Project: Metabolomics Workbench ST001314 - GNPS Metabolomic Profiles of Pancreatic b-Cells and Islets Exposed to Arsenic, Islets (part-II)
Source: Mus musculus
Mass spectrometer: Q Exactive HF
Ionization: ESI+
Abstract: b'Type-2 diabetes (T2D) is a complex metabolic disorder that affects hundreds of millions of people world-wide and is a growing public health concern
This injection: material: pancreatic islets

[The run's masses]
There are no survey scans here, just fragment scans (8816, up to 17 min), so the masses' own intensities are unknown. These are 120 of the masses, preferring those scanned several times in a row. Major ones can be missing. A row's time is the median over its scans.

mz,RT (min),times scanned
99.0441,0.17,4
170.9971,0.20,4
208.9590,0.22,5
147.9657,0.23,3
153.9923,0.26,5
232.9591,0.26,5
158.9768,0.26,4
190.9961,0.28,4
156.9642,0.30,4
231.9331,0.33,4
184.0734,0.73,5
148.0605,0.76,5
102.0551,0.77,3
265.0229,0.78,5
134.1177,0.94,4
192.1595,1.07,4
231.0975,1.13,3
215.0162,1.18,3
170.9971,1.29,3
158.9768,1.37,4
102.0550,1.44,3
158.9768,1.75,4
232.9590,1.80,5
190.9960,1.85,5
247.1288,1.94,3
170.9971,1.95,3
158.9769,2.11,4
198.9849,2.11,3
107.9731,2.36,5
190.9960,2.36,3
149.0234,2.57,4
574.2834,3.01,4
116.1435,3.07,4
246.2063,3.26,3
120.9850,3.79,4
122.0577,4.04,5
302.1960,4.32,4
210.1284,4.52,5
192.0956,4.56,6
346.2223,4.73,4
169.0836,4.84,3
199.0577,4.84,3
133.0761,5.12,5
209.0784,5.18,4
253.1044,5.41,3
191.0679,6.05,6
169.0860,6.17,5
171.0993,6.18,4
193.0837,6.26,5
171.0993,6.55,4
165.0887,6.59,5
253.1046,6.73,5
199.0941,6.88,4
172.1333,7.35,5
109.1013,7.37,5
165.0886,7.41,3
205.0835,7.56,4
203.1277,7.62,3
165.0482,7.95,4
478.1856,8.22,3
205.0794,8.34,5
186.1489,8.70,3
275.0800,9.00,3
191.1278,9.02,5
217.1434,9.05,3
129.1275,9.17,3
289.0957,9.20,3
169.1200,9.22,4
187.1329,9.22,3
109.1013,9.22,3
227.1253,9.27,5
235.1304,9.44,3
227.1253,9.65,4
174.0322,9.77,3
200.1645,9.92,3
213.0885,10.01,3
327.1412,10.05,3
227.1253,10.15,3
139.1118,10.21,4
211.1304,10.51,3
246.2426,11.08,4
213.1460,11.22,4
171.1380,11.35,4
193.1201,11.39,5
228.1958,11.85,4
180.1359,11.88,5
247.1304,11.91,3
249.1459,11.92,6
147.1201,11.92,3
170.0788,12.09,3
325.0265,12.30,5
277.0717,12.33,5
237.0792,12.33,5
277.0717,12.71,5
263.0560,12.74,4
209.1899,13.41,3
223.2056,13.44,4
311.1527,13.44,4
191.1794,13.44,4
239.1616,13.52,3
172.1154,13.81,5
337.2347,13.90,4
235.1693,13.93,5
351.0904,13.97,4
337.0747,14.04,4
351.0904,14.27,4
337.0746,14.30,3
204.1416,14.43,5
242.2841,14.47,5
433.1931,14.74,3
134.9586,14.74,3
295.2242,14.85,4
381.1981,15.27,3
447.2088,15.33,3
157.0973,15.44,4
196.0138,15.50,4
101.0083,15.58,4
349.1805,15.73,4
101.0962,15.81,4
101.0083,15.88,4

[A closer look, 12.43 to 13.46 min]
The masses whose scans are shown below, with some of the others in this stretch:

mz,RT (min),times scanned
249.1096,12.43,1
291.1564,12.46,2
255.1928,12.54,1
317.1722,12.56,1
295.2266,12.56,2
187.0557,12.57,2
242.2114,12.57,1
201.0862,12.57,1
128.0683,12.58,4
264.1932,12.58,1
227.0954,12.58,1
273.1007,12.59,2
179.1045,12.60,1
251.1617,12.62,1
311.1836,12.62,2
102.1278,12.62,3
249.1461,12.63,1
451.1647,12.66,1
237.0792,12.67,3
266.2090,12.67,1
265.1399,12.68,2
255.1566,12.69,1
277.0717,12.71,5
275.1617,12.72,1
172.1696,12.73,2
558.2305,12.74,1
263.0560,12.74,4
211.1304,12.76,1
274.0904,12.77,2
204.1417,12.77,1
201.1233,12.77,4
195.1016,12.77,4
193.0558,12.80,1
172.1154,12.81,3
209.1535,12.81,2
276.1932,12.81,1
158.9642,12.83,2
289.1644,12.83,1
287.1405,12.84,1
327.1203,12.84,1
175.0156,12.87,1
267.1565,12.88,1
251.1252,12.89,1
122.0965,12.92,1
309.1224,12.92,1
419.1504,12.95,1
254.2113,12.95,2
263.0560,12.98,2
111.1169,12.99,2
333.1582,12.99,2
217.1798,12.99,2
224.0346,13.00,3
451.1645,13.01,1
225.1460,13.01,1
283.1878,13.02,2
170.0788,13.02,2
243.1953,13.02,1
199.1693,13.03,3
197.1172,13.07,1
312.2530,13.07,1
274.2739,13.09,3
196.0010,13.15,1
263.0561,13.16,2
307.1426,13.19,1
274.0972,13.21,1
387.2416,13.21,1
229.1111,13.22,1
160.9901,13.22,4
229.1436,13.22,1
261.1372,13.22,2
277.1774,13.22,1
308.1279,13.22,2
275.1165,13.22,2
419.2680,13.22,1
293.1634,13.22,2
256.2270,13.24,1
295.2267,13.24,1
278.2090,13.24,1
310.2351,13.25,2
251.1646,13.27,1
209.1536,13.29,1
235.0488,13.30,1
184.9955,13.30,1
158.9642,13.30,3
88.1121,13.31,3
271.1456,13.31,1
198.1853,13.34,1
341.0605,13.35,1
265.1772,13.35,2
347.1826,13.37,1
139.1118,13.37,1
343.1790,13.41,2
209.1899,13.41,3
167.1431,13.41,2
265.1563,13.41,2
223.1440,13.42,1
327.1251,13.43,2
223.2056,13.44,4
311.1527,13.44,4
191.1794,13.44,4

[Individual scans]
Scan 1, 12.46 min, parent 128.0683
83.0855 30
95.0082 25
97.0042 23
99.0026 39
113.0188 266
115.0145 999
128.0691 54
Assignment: Composition C4H11NNaO2+; not identified further. Another ion of the same compound would help confirm this. Much of the strong signal is not assigned to this ion.

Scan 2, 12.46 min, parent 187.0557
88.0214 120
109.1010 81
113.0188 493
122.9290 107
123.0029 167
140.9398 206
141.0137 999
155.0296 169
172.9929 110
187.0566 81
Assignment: Neutral losses: CH4O to 155.0296, C2H6O to 141.0137. No confident formula. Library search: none.

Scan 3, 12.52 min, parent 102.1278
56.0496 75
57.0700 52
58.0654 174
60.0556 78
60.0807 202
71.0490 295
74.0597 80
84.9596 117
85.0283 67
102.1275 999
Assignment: Composition C6H16N+; not identified further.

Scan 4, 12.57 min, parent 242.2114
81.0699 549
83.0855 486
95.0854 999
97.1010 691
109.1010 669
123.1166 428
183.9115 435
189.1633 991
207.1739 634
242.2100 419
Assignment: Composition C14H28NO2+; not identified further. Estimated probability 1.00.
Assigned peaks:
- 242.2100: C14H28NO2+ precursor
- 207.1739: C14H23O+ (loss of H2O + NH3)
- 189.1633: C14H21+ (loss of 2 H2O + NH3)
- 123.1166: C9H15+
- 109.1010: C8H13+
- 97.1010: C7H13+
- 95.0854: C7H11+
- 83.0855: C6H11+
- 81.0699: C6H9+

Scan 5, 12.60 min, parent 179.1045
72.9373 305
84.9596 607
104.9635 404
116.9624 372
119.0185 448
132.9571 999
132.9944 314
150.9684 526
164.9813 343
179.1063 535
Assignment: No confident formula. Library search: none.

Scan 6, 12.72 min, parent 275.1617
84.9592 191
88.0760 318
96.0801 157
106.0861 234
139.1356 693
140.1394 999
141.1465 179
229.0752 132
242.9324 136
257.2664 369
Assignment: No confident formula. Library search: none.

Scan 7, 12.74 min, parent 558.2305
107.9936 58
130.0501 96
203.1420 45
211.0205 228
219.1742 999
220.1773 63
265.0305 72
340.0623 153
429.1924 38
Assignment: Likely formula C25H39N3O7S2 ([M+H]+, ion C25H40N3O7S2+). Estimated probability 0.92. Class: Carboxylic acids and derivatives.
Assigned peaks:
- 340.0623: C10H18N3O6S2+
- 265.0305: C8H13N2O4S2+
- 219.1742: C15H23O+
- 203.1420: C14H19O+
- 130.0501: C5H8NO3+
Structure candidates for C25H39N3O7S2 [M+H]+, most likely first:
- CC(C)(C)c1cc(CSSCC(NC(=O)CCC(N)C(=O)O)C(=O)NCC(=O)O)cc(C(C)(C)C)c1O (in silico), p=0.20
- something else, p=0.80

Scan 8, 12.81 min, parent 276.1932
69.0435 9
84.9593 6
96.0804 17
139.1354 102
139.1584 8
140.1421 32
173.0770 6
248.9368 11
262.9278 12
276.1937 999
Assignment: Composition C15H27NNaO2+; not identified further. Another ion of the same compound would help confirm this. Estimated probability 0.98.
Assigned peaks:
- 276.1937: C15H27NNaO2+ precursor
- 96.0804: C6H10N+

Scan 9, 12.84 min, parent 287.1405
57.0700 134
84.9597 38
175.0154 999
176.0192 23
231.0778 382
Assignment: Best ion formula, uncertain: C14H24O4P+. Estimated probability 0.64.
Assigned peaks:
- 231.0778: C10H16O4P+ (loss of C4H8)
- 175.0154: C6H8O4P+
- 57.0700: C4H9+
Structure candidates for C14H23O4P [M+H]+, most likely first:
- dibutyl phenyl phosphate, CCCCOP(=O)(OCCCC)Oc1ccccc1, p=0.38
- something else, p=0.62

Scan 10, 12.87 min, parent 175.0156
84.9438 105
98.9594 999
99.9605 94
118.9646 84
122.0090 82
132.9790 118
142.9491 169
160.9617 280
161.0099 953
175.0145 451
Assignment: Reads as inorganic or metal-containing ion. Estimated probability 0.80.

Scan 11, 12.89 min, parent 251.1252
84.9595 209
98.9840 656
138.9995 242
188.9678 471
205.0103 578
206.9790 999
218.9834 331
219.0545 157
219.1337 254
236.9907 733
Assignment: No confident formula. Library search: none.

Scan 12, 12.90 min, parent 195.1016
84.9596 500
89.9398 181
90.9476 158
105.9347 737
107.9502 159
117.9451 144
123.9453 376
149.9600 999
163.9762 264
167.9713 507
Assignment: Reads as inorganic or metal-containing ion. Estimated probability 0.80.

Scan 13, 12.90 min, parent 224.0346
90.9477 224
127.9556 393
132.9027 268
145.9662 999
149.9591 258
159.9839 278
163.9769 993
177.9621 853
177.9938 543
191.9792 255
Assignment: Reads as inorganic or metal-containing ion. Estimated probability 0.80.

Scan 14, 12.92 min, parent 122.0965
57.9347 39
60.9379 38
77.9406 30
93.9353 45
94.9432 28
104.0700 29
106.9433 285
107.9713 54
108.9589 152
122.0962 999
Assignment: Best ion formula, uncertain: C8H12N+. The call may need more than this one scan.

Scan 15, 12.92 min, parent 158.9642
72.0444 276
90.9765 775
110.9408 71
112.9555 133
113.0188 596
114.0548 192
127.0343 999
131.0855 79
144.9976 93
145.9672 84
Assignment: No confident formula. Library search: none.

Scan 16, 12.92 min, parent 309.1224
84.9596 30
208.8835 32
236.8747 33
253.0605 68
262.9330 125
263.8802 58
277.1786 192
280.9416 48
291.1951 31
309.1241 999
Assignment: Composition C14H23NaO4P+; not identified further. Another ion of the same compound would help confirm this.

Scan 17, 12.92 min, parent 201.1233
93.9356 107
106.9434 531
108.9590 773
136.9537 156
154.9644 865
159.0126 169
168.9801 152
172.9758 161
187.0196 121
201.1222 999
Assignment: Reads as inorganic or metal-containing ion. Estimated probability 0.80.

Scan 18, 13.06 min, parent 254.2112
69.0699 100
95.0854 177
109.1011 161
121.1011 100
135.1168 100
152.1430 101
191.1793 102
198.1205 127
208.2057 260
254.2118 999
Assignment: Composition C15H28NO2+; not identified further. Estimated probability 0.99.
Assigned peaks:
- 254.2118: C15H28NO2+ precursor
- 208.2057: C14H26N+ (loss of CH2O2)
- 191.1793: C14H23+ (loss of CH5NO2)
- 152.1430: C10H18N+
- 135.1168: C10H15+
- 121.1011: C9H13+
- 109.1011: C8H13+
- 95.0854: C7H11+
- 69.0699: C5H9+

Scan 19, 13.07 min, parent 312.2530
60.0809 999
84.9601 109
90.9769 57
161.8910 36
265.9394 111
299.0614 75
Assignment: Best ion formula, uncertain: C18H34NO3+. Estimated probability 0.51.
Assigned peaks:
- 60.0809: C3H10N+

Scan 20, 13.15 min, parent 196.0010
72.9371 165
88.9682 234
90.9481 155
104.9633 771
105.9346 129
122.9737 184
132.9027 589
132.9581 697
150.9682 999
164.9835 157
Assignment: Reads as inorganic or metal-containing ion. Estimated probability 0.80.

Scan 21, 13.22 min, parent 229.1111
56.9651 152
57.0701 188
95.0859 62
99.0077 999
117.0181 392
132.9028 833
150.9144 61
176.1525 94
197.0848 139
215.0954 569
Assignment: Neutral losses: CH4O to 197.0848. No confident formula. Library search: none.

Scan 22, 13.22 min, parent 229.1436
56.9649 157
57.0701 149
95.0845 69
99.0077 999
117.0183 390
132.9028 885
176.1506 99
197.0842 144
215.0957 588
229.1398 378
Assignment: Likely formula C12H20O4 ([M+H]+, ion C12H21O4+).

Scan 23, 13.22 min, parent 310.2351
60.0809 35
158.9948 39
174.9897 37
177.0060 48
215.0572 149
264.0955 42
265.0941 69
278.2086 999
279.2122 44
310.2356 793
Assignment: Likely formula C16H33NO3 ([M+Na]+, ion C16H33NNaO3+). Estimated probability 0.84. Class: Carboxylic acids and derivatives. Another ion of the same compound would help confirm this.
Assigned peaks:
- 310.2356: C16H33NNaO3+ precursor
- 278.2086: C15H29NNaO2+ (loss of CH4O)

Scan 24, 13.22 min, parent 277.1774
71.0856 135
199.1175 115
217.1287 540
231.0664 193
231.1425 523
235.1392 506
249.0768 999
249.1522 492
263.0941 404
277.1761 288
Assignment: Best ion formula, uncertain: C15H26NaO3+. Another ion of the same compound would help confirm this. Much of the strong signal is not assigned to this ion.

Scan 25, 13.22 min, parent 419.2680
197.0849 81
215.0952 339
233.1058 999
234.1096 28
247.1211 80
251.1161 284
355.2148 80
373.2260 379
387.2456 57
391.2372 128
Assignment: Neutral losses: C2H4 to 391.2372, C2H6O to 373.2260. No confident formula. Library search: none.

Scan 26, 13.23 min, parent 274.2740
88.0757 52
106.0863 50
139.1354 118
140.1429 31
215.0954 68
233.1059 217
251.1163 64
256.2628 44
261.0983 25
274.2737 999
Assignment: Composition C16H36NO2+; not identified further.

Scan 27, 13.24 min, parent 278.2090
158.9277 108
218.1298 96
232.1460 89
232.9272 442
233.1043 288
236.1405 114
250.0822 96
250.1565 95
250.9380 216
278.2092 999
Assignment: Composition C15H29NNaO2+; not identified further. Another ion of the same compound would help confirm this. Much of the strong signal is not assigned to this ion.

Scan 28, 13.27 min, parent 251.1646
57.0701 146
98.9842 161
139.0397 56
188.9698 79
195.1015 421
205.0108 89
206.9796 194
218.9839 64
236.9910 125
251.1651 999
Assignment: Tentatively 3,5-Di-Tert-Butyl-4-Hydroxybenzoic Acid, CC(C)(C)c1cc(C(=O)O)cc(C(C)(C)C)c1O or a related isomer (C15H22O3, [M+H]+).

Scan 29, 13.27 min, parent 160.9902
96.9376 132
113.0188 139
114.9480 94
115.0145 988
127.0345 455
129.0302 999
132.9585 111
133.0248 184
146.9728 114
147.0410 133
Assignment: Reads as magnesium adduct ion (MgC7H5OS+). Estimated probability 0.63.

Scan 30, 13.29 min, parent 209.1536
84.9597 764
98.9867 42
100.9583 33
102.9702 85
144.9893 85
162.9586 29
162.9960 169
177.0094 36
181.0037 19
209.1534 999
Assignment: Best ion formula, uncertain: C13H21O2+. The call may need more than this one scan.

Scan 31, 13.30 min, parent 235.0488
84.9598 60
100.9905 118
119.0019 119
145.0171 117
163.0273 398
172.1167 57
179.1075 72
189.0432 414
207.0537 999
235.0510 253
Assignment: Reads as metal adduct ion. Estimated probability 0.90.

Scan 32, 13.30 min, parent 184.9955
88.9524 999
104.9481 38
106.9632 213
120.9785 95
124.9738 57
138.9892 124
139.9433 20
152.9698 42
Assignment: Reads as inorganic or metal-containing ion. Estimated probability 0.80.

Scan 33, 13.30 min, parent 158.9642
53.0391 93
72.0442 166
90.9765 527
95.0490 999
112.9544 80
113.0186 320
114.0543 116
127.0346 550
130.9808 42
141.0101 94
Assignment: No confident formula. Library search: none.

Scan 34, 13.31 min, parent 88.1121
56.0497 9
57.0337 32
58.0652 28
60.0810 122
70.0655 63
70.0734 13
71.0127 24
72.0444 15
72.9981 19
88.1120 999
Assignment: Likely formula C5H13N ([M+H]+, ion C5H14N+).

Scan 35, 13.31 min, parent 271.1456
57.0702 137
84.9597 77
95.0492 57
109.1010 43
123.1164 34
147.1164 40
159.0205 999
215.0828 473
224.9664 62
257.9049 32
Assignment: Likely formula C14H23O3P ([M+H]+, ion C14H24O3P+). Estimated probability 0.86. Class: Benzene and substituted derivatives.
Assigned peaks:
- 215.0828: C10H16O3P+ (loss of C4H8)
- 159.0205: C6H8O3P+
- 109.1010: C8H13+
- 57.0702: C4H9+
Structure candidates for C14H23O3P [M+H]+, most likely first:
- (2,4-ditert-butylphenyl) dihydrogen phosphite, CC(C)(C)c1ccc(OP(O)O)c(C(C)(C)C)c1, p=0.36
- something else, p=0.64

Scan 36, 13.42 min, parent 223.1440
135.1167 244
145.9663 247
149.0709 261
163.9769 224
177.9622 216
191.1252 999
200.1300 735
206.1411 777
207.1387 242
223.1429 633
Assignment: No confident formula. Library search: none.

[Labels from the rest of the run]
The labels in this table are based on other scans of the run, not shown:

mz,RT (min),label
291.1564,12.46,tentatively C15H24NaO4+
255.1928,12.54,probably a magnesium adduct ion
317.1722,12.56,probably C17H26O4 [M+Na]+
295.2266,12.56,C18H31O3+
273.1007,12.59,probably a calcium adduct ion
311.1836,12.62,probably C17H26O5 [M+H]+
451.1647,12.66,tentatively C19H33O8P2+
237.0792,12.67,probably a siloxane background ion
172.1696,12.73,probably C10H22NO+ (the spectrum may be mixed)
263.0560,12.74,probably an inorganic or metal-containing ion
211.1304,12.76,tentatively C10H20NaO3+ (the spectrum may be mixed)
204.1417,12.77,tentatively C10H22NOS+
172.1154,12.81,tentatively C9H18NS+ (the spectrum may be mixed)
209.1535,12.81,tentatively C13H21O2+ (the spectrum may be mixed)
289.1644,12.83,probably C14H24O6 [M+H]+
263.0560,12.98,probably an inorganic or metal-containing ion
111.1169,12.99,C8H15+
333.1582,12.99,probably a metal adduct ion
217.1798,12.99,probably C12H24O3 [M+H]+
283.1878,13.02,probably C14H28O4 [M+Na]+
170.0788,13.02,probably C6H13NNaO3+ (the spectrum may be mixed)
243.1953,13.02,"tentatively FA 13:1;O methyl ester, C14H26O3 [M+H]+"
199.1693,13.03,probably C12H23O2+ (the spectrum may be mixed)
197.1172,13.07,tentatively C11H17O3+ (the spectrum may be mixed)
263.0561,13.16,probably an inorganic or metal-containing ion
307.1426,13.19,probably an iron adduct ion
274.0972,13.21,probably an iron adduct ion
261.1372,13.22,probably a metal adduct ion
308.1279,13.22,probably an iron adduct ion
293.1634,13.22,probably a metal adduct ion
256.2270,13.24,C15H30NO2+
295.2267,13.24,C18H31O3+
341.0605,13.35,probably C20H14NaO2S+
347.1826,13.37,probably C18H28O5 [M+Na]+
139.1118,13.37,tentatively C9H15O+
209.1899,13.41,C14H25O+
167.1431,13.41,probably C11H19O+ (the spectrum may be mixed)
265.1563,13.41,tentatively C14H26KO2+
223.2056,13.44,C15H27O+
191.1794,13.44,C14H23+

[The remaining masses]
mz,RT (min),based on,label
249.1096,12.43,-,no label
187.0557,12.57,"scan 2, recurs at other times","no label (perhaps background, or a peak's tail)"
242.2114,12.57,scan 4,C14H28NO2+
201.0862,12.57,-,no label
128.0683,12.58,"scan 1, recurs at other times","probably C4H11NNaO2+ (the spectrum may be mixed) (perhaps background, or a peak's tail)"
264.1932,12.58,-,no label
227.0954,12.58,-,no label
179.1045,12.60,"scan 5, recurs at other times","no label (perhaps background, or a peak's tail)"
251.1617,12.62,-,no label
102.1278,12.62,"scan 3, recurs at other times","probably C6H16N+ (perhaps background, or a peak's tail)"
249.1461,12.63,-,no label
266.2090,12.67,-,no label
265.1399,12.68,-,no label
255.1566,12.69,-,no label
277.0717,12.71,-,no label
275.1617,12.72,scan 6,no label
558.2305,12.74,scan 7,probably C25H39N3O7S2 [M+H]+
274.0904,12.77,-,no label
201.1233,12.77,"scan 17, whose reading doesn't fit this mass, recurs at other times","no label (perhaps background, or a peak's tail)"
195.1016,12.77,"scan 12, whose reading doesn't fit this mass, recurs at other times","no label (perhaps background, or a peak's tail)"
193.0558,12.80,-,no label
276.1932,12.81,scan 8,probably C15H27NNaO2+
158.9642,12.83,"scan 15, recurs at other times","no label (perhaps background, or a peak's tail)"
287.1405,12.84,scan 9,tentatively C14H24O4P+
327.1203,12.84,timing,probably [M+K]+ of the molecule that gives 289.1644 (C14H24O6)
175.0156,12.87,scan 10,probably an inorganic or metal-containing ion
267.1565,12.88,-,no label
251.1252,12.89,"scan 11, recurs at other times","no label (perhaps background, or a peak's tail)"
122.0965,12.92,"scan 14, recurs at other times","tentatively C8H12N+ (perhaps background, or a peak's tail)"
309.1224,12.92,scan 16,probably C14H23NaO4P+
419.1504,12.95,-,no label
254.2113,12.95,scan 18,C15H28NO2+
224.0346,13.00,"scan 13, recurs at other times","probably an inorganic or metal-containing ion (perhaps background, or a peak's tail)"
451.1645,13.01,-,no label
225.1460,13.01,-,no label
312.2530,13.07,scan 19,tentatively C18H34NO3+
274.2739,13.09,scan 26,probably C16H36NO2+
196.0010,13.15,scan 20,probably an inorganic or metal-containing ion
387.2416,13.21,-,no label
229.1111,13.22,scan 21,no label
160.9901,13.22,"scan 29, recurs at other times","probably a magnesium adduct ion (perhaps background, or a peak's tail)"
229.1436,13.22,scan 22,probably C12H20O4 [M+H]+
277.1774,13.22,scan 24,tentatively C15H26NaO3+ (the spectrum may be mixed)
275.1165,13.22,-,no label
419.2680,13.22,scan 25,no label
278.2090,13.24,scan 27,probably C15H29NNaO2+ (the spectrum may be mixed)
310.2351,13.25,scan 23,probably C16H33NO3 [M+Na]+
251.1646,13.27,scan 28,"tentatively 3,5-Di-Tert-Butyl-4-Hydroxybenzoic Acid or an isomer, C15H22O3 [M+H]+, usually a lab contaminant"
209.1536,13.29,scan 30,tentatively C13H21O2+
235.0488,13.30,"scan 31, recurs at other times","probably a metal adduct ion (perhaps background, or a peak's tail)"
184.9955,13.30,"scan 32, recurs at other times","probably an inorganic or metal-containing ion (perhaps background, or a peak's tail)"
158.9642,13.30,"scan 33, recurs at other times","no label (perhaps background, or a peak's tail)"
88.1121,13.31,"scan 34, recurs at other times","probably C5H13N [M+H]+ (perhaps background, or a peak's tail)"
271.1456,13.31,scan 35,probably C14H23O3P [M+H]+
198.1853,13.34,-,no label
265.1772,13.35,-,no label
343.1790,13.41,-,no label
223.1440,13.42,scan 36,no label
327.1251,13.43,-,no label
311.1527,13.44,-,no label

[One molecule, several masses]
- At 12.83 min, 2 masses probably come from one molecule, C14H24O6: 289.1644 [M+H]+ and 327.1203 [M+K]+.